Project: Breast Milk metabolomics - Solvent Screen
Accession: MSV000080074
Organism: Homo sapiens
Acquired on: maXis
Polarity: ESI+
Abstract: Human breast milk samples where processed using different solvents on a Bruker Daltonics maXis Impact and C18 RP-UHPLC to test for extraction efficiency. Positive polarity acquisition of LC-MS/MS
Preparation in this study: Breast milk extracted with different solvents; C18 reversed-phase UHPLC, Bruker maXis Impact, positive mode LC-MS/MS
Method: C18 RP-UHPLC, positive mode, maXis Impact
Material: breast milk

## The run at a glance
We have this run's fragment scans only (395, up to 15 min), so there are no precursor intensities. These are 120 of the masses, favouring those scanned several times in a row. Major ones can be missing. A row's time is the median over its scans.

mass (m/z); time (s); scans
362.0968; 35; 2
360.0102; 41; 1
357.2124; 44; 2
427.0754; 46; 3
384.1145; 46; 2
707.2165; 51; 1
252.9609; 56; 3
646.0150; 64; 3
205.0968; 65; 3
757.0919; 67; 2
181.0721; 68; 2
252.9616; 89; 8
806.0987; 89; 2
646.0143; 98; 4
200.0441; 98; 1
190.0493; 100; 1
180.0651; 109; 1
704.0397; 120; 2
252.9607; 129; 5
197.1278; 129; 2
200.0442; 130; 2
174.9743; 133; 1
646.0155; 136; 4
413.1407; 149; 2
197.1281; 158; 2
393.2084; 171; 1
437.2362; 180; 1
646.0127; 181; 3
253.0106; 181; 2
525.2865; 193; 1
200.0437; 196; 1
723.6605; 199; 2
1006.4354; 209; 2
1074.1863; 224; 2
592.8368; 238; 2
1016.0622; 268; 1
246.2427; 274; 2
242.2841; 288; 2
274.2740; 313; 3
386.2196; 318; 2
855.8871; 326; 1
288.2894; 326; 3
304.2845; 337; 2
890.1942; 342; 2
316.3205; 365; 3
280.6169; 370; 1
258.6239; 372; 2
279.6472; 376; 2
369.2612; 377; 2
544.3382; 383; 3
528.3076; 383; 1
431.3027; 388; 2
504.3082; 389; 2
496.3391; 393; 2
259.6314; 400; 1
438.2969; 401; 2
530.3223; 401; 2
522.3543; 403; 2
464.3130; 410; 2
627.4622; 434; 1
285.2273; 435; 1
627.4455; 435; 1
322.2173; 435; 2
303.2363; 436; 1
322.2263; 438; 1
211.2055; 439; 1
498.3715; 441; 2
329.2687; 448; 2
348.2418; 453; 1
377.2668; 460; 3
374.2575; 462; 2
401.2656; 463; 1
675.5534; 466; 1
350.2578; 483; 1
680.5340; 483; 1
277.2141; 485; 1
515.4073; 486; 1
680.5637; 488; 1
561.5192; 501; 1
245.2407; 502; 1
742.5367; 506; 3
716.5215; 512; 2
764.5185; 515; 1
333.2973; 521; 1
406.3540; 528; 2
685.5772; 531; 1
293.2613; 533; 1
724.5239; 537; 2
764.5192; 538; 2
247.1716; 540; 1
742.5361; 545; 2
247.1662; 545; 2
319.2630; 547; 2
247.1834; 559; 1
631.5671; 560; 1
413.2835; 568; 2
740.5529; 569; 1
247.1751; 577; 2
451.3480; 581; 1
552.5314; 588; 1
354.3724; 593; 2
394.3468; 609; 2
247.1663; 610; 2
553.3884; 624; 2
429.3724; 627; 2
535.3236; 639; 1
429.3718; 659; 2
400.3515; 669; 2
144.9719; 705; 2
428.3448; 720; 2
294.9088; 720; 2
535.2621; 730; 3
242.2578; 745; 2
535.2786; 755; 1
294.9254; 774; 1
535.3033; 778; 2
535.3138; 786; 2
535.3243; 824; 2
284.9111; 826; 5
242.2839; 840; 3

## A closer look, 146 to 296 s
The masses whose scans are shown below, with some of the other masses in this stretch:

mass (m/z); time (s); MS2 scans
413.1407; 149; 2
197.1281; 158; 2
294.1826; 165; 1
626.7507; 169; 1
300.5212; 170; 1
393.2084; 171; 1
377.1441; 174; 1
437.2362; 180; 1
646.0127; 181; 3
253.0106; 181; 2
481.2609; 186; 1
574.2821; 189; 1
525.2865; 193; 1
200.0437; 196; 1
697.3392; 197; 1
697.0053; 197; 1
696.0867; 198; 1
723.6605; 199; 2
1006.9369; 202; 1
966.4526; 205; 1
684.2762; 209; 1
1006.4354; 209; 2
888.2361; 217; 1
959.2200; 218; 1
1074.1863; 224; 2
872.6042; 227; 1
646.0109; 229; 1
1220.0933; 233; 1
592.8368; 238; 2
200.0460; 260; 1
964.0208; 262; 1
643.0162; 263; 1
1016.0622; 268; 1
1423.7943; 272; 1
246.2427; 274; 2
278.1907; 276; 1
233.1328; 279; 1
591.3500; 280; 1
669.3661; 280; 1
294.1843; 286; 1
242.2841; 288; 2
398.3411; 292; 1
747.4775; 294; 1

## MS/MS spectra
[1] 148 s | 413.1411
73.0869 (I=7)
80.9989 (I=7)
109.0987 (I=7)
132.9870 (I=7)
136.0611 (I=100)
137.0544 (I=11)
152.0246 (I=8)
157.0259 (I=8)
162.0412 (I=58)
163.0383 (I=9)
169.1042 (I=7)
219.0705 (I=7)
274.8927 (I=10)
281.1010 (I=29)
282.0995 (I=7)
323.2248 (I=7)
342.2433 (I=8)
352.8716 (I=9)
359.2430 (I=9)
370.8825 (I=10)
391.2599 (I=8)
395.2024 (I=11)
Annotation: Likely N6-Threonylcarbamoyladenosine, CC(O)C(NC(=O)Nc1ncnc2c1ncn2C1OC(CO)C(O)C1O)C(=O)O or a close isomer (C15H20N6O8, [M+H]+). Estimated probability 0.74.
Candidates for C15H20N6O8 [M+H]+, with the chance of each: N6-Threonylcarbamoyladenosine, CC(O)C(NC(=O)Nc1ncnc2c1ncn2C1OC(CO)C(O)C1O)C(=O)O: 0.45; CC(O)C(NC(=O)Nc1ncnc2c1ncn2C1(CO)OCC(O)C1O)C(=O)O: 0.03; something else: 0.52
Fragment ions: m/z 219.0705 C6H11N4O5+ (loss of C9H10N2O3); m/z 163.0383 C9H7O3+; m/z 162.0412 C6H4N5O+; m/z 137.0544 C3H9N2O4+; m/z 132.9870 C2HN2O5+

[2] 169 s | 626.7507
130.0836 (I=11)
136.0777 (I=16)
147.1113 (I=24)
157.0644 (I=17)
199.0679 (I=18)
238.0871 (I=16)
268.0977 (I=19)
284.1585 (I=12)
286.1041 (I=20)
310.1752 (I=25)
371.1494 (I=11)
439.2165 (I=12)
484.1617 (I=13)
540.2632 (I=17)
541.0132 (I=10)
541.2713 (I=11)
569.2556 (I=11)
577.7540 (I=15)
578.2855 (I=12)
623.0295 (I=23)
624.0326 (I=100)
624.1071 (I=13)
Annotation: Low-mass fragments fit 147.1113 C6H15N2O2+. No confident formula. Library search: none.

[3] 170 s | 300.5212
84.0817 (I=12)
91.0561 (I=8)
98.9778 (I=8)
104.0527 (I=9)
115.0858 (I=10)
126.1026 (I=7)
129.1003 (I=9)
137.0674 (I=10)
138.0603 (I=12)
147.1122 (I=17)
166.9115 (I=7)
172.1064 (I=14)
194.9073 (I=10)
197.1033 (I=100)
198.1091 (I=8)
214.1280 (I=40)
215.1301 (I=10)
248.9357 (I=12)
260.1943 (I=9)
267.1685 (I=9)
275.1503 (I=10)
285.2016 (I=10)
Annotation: Low-mass fragments fit 84.0817 C5H10N+. No confident formula. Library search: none.

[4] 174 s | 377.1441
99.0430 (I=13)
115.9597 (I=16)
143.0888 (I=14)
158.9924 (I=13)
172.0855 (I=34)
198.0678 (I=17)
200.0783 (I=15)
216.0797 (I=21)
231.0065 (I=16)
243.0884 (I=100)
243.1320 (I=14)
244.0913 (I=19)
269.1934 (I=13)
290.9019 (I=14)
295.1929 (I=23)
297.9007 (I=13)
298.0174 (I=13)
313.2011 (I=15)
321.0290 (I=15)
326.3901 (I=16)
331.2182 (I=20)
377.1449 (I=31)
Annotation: Tentatively Riboflavin, Cc1cc2nc3c(=O)[nH]c(=O)nc-3n(CC(O)C(O)C(O)CO)c2cc1C (C17H20N4O6, [M+H]+). Some main peaks are unassigned, so the spectrum may be mixed.

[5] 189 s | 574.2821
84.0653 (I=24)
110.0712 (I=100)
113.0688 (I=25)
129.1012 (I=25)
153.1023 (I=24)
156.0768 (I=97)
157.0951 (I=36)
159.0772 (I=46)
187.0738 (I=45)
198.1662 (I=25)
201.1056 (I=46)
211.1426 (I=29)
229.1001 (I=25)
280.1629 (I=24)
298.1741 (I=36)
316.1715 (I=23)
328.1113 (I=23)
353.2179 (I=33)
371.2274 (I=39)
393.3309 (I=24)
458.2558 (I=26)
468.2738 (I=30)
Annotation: Ion formula probably C23H40N7O10+. The call may need more than this one scan. Estimated probability 0.54.
Fragment ions: m/z 229.1001 C18H13+; m/z 159.0772 C6H11N2O3+; m/z 156.0768 C6H10N3O2+; m/z 153.1023 C8H13N2O+; m/z 129.1012 C6H13N2O+; m/z 110.0712 C5H8N3+

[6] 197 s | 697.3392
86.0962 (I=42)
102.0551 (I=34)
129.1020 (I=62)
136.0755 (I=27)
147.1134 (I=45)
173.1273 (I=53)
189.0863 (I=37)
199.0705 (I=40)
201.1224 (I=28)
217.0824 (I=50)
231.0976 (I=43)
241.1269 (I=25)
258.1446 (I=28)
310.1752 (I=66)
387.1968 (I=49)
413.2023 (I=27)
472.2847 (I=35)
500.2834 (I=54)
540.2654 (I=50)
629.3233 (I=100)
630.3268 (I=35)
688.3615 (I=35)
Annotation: Low-mass fragments fit 102.0551 C4H8NO2+, 86.0962 C5H12N+. Commonly read as 86.0962 (leucine or isoleucine immonium), though other structures fit. No confident formula. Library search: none.

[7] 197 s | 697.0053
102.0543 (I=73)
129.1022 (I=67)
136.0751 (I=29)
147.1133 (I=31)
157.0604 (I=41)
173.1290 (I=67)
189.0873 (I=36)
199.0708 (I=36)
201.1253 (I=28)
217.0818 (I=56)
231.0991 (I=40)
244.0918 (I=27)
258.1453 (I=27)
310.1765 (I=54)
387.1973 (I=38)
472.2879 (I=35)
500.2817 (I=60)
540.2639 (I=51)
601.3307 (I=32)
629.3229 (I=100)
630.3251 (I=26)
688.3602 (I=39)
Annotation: Low-mass fragments fit 102.0543 C4H8NO2+. No confident formula. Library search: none.

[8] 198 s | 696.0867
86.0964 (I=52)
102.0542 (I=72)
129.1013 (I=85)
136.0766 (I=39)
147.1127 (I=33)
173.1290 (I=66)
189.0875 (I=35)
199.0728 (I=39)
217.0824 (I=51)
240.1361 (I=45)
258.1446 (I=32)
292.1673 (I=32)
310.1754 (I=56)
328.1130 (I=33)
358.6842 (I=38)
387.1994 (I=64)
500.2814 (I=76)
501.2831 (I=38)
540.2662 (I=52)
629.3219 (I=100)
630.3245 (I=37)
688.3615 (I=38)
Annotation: Low-mass fragments fit 102.0542 C4H8NO2+, 86.0964 C5H12N+. Commonly read as 86.0964 (leucine or isoleucine immonium), though other structures fit. No confident formula. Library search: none.

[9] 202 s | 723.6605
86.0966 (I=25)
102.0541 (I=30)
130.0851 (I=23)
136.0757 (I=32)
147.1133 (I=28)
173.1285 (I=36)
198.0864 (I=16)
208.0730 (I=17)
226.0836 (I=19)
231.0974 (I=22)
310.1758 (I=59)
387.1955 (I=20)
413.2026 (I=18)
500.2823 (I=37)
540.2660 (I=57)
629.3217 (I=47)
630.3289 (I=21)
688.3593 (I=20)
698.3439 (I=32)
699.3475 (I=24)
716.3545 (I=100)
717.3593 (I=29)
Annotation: Low-mass fragments fit 102.0541 C4H8NO2+, 86.0966 C5H12N+. Commonly read as 86.0966 (leucine or isoleucine immonium), though other structures fit. No confident formula. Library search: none.

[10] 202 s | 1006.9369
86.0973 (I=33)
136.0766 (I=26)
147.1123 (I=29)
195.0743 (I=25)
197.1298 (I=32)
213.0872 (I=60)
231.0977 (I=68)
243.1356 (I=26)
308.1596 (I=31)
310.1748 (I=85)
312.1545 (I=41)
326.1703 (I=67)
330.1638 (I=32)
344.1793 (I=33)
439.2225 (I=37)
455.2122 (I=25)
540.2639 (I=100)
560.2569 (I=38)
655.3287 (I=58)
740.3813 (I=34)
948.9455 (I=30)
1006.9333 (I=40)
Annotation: Low-mass fragments fit 86.0973 C5H12N+. Commonly read as 86.0973 (leucine or isoleucine immonium), though other structures fit. No confident formula. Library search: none.

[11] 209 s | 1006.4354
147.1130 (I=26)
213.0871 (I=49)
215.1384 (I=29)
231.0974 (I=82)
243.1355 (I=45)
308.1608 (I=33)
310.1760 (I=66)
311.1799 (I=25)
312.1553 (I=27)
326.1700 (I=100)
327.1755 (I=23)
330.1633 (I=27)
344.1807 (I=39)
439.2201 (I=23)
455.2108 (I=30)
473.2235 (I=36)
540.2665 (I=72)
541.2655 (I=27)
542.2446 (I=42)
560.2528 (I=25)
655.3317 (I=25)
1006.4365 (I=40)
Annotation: No confident formula. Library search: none.

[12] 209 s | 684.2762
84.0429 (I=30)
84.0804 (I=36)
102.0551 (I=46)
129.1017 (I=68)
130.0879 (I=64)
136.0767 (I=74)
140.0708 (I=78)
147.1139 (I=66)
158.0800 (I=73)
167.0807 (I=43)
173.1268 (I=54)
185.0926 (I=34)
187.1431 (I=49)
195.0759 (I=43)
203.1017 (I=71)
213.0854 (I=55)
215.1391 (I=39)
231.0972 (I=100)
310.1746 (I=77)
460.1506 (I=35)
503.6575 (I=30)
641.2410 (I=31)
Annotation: Low-mass fragments fit 102.0551 C4H8NO2+, 84.0804 C5H10N+. Commonly read as 84.0804 (lysine or pipecolate immonium), though other structures fit. No confident formula. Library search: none.

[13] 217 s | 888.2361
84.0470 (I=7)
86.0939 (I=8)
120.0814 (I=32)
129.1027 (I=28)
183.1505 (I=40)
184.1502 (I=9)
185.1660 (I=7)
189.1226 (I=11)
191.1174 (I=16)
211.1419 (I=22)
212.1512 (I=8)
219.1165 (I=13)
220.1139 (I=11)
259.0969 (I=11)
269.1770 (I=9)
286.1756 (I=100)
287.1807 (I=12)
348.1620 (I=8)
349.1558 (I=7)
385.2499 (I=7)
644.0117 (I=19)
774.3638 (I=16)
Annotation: Low-mass fragments fit 120.0814 C8H10N+. Commonly read as 120.0814 (phenylalanine immonium), though other structures fit. No confident formula. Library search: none.

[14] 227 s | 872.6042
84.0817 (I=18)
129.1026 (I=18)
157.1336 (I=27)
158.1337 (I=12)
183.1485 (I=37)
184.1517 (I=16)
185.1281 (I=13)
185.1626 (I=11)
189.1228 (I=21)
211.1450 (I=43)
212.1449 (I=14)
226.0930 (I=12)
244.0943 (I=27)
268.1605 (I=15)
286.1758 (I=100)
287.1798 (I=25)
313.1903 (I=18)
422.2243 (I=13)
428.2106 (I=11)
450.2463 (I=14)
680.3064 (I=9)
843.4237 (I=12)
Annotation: Low-mass fragments fit 84.0817 C5H10N+. Commonly read as 84.0817 (lysine or pipecolate immonium), though other structures fit. No confident formula. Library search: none.

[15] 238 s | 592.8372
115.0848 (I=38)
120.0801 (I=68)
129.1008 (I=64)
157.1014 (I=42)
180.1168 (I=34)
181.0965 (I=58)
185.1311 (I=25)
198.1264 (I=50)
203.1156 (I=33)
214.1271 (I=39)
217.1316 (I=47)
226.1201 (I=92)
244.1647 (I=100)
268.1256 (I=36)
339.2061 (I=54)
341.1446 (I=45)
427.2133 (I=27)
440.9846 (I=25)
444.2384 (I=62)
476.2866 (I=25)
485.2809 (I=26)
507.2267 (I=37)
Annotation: Low-mass fragments fit 157.1014 C12H13+, 115.0848 C5H11N2O+. No confident formula. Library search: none.

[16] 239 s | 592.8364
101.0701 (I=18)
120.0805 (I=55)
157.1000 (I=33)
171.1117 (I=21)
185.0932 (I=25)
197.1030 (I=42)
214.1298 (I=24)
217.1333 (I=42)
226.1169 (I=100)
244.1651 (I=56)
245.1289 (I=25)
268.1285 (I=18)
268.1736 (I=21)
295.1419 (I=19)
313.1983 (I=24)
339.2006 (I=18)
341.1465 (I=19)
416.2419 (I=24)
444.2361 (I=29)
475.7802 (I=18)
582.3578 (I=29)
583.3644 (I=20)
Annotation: Low-mass fragments fit 101.0701 C4H9N2O+. No confident formula. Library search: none.

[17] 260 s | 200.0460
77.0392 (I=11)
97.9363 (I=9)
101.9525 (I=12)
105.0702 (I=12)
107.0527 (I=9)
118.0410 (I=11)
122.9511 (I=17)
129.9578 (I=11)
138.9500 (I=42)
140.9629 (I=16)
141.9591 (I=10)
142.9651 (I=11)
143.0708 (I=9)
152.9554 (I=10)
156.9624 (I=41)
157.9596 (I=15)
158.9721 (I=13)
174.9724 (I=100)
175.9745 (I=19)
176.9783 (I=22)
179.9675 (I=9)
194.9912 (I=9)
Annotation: Low-mass fragments fit 105.0702 C8H9+, 77.0392 C6H5+. No confident formula. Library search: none.

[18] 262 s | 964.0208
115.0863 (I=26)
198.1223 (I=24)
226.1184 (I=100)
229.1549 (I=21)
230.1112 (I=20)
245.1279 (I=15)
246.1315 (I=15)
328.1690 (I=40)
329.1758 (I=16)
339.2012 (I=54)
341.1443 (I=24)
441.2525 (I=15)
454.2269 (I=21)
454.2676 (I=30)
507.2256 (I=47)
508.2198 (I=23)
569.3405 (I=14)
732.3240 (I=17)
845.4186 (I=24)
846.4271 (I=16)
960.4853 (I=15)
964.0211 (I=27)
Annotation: Low-mass fragments fit 115.0863 C5H11N2O+. No confident formula. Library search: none.

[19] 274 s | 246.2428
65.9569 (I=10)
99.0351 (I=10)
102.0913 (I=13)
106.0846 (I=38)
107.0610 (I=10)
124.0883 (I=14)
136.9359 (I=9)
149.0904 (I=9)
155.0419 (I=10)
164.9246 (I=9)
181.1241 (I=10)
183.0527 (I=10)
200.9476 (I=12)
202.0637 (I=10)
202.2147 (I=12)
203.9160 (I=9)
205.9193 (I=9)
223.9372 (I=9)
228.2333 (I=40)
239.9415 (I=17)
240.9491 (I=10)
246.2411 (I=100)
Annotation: Ion formula probably C14H32NO2+.

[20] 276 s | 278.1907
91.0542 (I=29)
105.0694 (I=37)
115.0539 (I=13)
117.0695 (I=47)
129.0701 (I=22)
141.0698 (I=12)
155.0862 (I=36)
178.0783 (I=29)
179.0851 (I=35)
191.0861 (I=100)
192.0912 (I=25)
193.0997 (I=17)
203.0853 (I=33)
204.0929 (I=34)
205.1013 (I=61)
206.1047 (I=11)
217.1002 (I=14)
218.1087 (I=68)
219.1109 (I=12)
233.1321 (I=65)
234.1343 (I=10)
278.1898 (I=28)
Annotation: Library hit: Amitriptyline; C20H23N; [M+H]+; c1ccc2c(c1)C(=CCCN(C)C)c1ccccc1CC2. Regioisomers cannot be ruled out by MS2.
Fragment ions: m/z 278.1898 precursor; m/z 233.1321 C18H17+ (loss of C2H7N); m/z 205.1013 C16H13+ (loss of C4H11N); m/z 193.0997 C15H13+ (loss of C5H11N); m/z 191.0861 C15H11+ (loss of C5H13N); m/z 179.0851 C14H11+ (loss of C6H13N); m/z 155.0862 C12H11+ (loss of C8H13N); m/z 141.0698 C11H9+ (loss of C9H15N); m/z 129.0701 C10H9+ (loss of C10H15N); m/z 117.0695 C9H9+ (loss of C11H15N); m/z 115.0539 C9H7+ (loss of C11H17N); m/z 105.0694 C8H9+ (loss of C12H15N); m/z 91.0542 C7H7+ benzyl/tropylium

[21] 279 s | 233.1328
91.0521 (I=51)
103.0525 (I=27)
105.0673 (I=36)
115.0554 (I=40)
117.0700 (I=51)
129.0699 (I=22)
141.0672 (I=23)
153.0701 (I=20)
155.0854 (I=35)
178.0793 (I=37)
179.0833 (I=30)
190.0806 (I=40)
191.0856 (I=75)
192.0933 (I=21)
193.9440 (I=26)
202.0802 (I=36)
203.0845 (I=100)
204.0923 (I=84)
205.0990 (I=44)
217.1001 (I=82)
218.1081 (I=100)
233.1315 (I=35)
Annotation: Composition C18H17+; not identified further. Estimated probability 1.00.
Fragment ions: m/z 233.1315 precursor; m/z 217.1001 C17H13+ (loss of CH4); m/z 205.0990 C16H13+ (loss of C2H4); m/z 203.0845 C16H11+ (loss of C2H6); m/z 191.0856 C15H11+ (loss of C3H6); m/z 155.0854 C12H11+ (loss of C6H6); m/z 153.0701 C12H9+ (loss of C6H8); m/z 129.0699 C10H9+ (loss of C8H8); m/z 117.0700 C9H9+ (loss of C9H8); m/z 115.0554 C9H7+ (loss of C9H10); m/z 103.0525 C8H7+ (loss of C10H10)

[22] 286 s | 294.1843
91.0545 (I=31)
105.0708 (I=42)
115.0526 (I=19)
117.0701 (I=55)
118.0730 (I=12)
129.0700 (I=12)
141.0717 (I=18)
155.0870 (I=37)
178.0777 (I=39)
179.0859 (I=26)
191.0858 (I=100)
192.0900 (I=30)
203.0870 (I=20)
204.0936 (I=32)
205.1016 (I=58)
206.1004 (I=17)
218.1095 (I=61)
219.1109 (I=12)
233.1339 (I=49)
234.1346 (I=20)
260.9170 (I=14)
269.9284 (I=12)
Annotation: Composition C20H24NO+; not identified further. Estimated probability 1.00. Likely class: Dibenzocycloheptenes.
Fragment ions: m/z 233.1339 C18H17+ (loss of C2H7NO); m/z 205.1016 C16H13+ (loss of C4H11NO); m/z 191.0858 C15H11+ (loss of C5H13NO); m/z 179.0859 C14H11+ (loss of C6H13NO); m/z 129.0700 C10H9+ (loss of C10H15NO); m/z 117.0701 C9H9+ (loss of C11H15NO); m/z 115.0526 C9H7+ (loss of C11H17NO); m/z 105.0708 C8H9+ (loss of C12H15NO); m/z 91.0545 C7H7+

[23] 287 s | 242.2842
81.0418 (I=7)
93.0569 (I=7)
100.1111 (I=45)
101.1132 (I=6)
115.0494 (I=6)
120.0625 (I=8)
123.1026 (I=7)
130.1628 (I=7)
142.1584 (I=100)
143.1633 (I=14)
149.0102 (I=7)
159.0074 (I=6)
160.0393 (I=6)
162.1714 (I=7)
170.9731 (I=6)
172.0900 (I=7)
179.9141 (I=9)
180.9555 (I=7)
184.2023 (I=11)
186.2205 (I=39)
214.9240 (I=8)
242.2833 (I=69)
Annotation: Composition C16H36N+; not identified further. Estimated probability 0.99. Likely class: Organonitrogen compounds.
Fragment ions: m/z 242.2833 precursor; m/z 186.2205 C12H28N+ (loss of C4H8); m/z 142.1584 C9H20N+ (loss of C7H16); m/z 100.1111 C6H14N+ (loss of C10H22)

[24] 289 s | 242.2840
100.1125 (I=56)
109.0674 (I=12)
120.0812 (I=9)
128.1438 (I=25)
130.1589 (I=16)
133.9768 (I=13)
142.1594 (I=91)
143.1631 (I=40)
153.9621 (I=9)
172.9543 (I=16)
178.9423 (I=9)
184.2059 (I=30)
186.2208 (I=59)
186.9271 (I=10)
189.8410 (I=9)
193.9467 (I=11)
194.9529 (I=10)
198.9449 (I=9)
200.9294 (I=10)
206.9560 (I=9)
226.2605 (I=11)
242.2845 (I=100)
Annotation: Composition C16H36N+; not identified further. Estimated probability 0.99.
Fragment ions: m/z 242.2845 precursor; m/z 186.2208 C12H28N+ (loss of C4H8); m/z 184.2059 C12H26N+ (loss of C4H10); m/z 142.1594 C9H20N+ (loss of C7H16); m/z 130.1589 C8H20N+ (loss of C8H16); m/z 128.1438 C8H18N+ (loss of C8H18); m/z 100.1125 C6H14N+ (loss of C10H22)

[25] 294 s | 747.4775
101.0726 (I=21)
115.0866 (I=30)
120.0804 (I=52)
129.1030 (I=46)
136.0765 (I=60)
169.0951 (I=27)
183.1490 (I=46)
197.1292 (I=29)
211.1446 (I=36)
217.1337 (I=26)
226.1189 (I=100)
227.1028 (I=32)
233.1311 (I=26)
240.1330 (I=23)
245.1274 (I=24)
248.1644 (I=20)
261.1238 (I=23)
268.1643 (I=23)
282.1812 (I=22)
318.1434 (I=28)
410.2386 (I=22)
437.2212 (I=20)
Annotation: Low-mass fragments fit 115.0866 C5H11N2O+. No confident formula. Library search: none.

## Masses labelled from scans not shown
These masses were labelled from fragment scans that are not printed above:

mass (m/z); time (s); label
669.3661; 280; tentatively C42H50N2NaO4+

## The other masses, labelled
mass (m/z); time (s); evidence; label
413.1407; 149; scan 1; likely N6-Threonylcarbamoyladenosine or an isomer, C15H20N6O8 [M+H]+
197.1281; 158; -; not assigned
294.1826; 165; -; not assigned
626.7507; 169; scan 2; not assigned
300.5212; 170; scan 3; not assigned
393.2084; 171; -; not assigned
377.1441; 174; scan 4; tentatively Riboflavin, C17H20N4O6 [M+H]+ (the spectrum may be mixed)
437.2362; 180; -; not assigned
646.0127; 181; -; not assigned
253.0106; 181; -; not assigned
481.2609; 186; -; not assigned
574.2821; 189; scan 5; tentatively C23H40N7O10+
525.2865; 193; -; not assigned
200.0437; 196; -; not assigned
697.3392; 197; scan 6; not assigned
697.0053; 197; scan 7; not assigned
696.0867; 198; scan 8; not assigned
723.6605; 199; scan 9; not assigned
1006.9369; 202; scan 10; not assigned
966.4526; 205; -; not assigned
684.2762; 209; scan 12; not assigned
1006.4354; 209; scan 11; not assigned
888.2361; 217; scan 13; not assigned
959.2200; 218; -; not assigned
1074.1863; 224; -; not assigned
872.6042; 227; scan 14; not assigned
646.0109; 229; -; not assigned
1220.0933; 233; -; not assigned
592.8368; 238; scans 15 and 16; not assigned
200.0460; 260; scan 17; not assigned
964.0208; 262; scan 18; not assigned
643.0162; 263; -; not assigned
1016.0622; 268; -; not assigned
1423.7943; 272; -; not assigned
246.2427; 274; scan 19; tentatively C14H32NO2+
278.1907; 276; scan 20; putatively Amitriptyline, C20H23N [M+H]+
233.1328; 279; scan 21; C18H17+
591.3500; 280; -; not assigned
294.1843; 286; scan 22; C20H24NO+
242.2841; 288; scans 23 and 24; C16H36N+
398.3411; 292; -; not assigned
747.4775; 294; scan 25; not assigned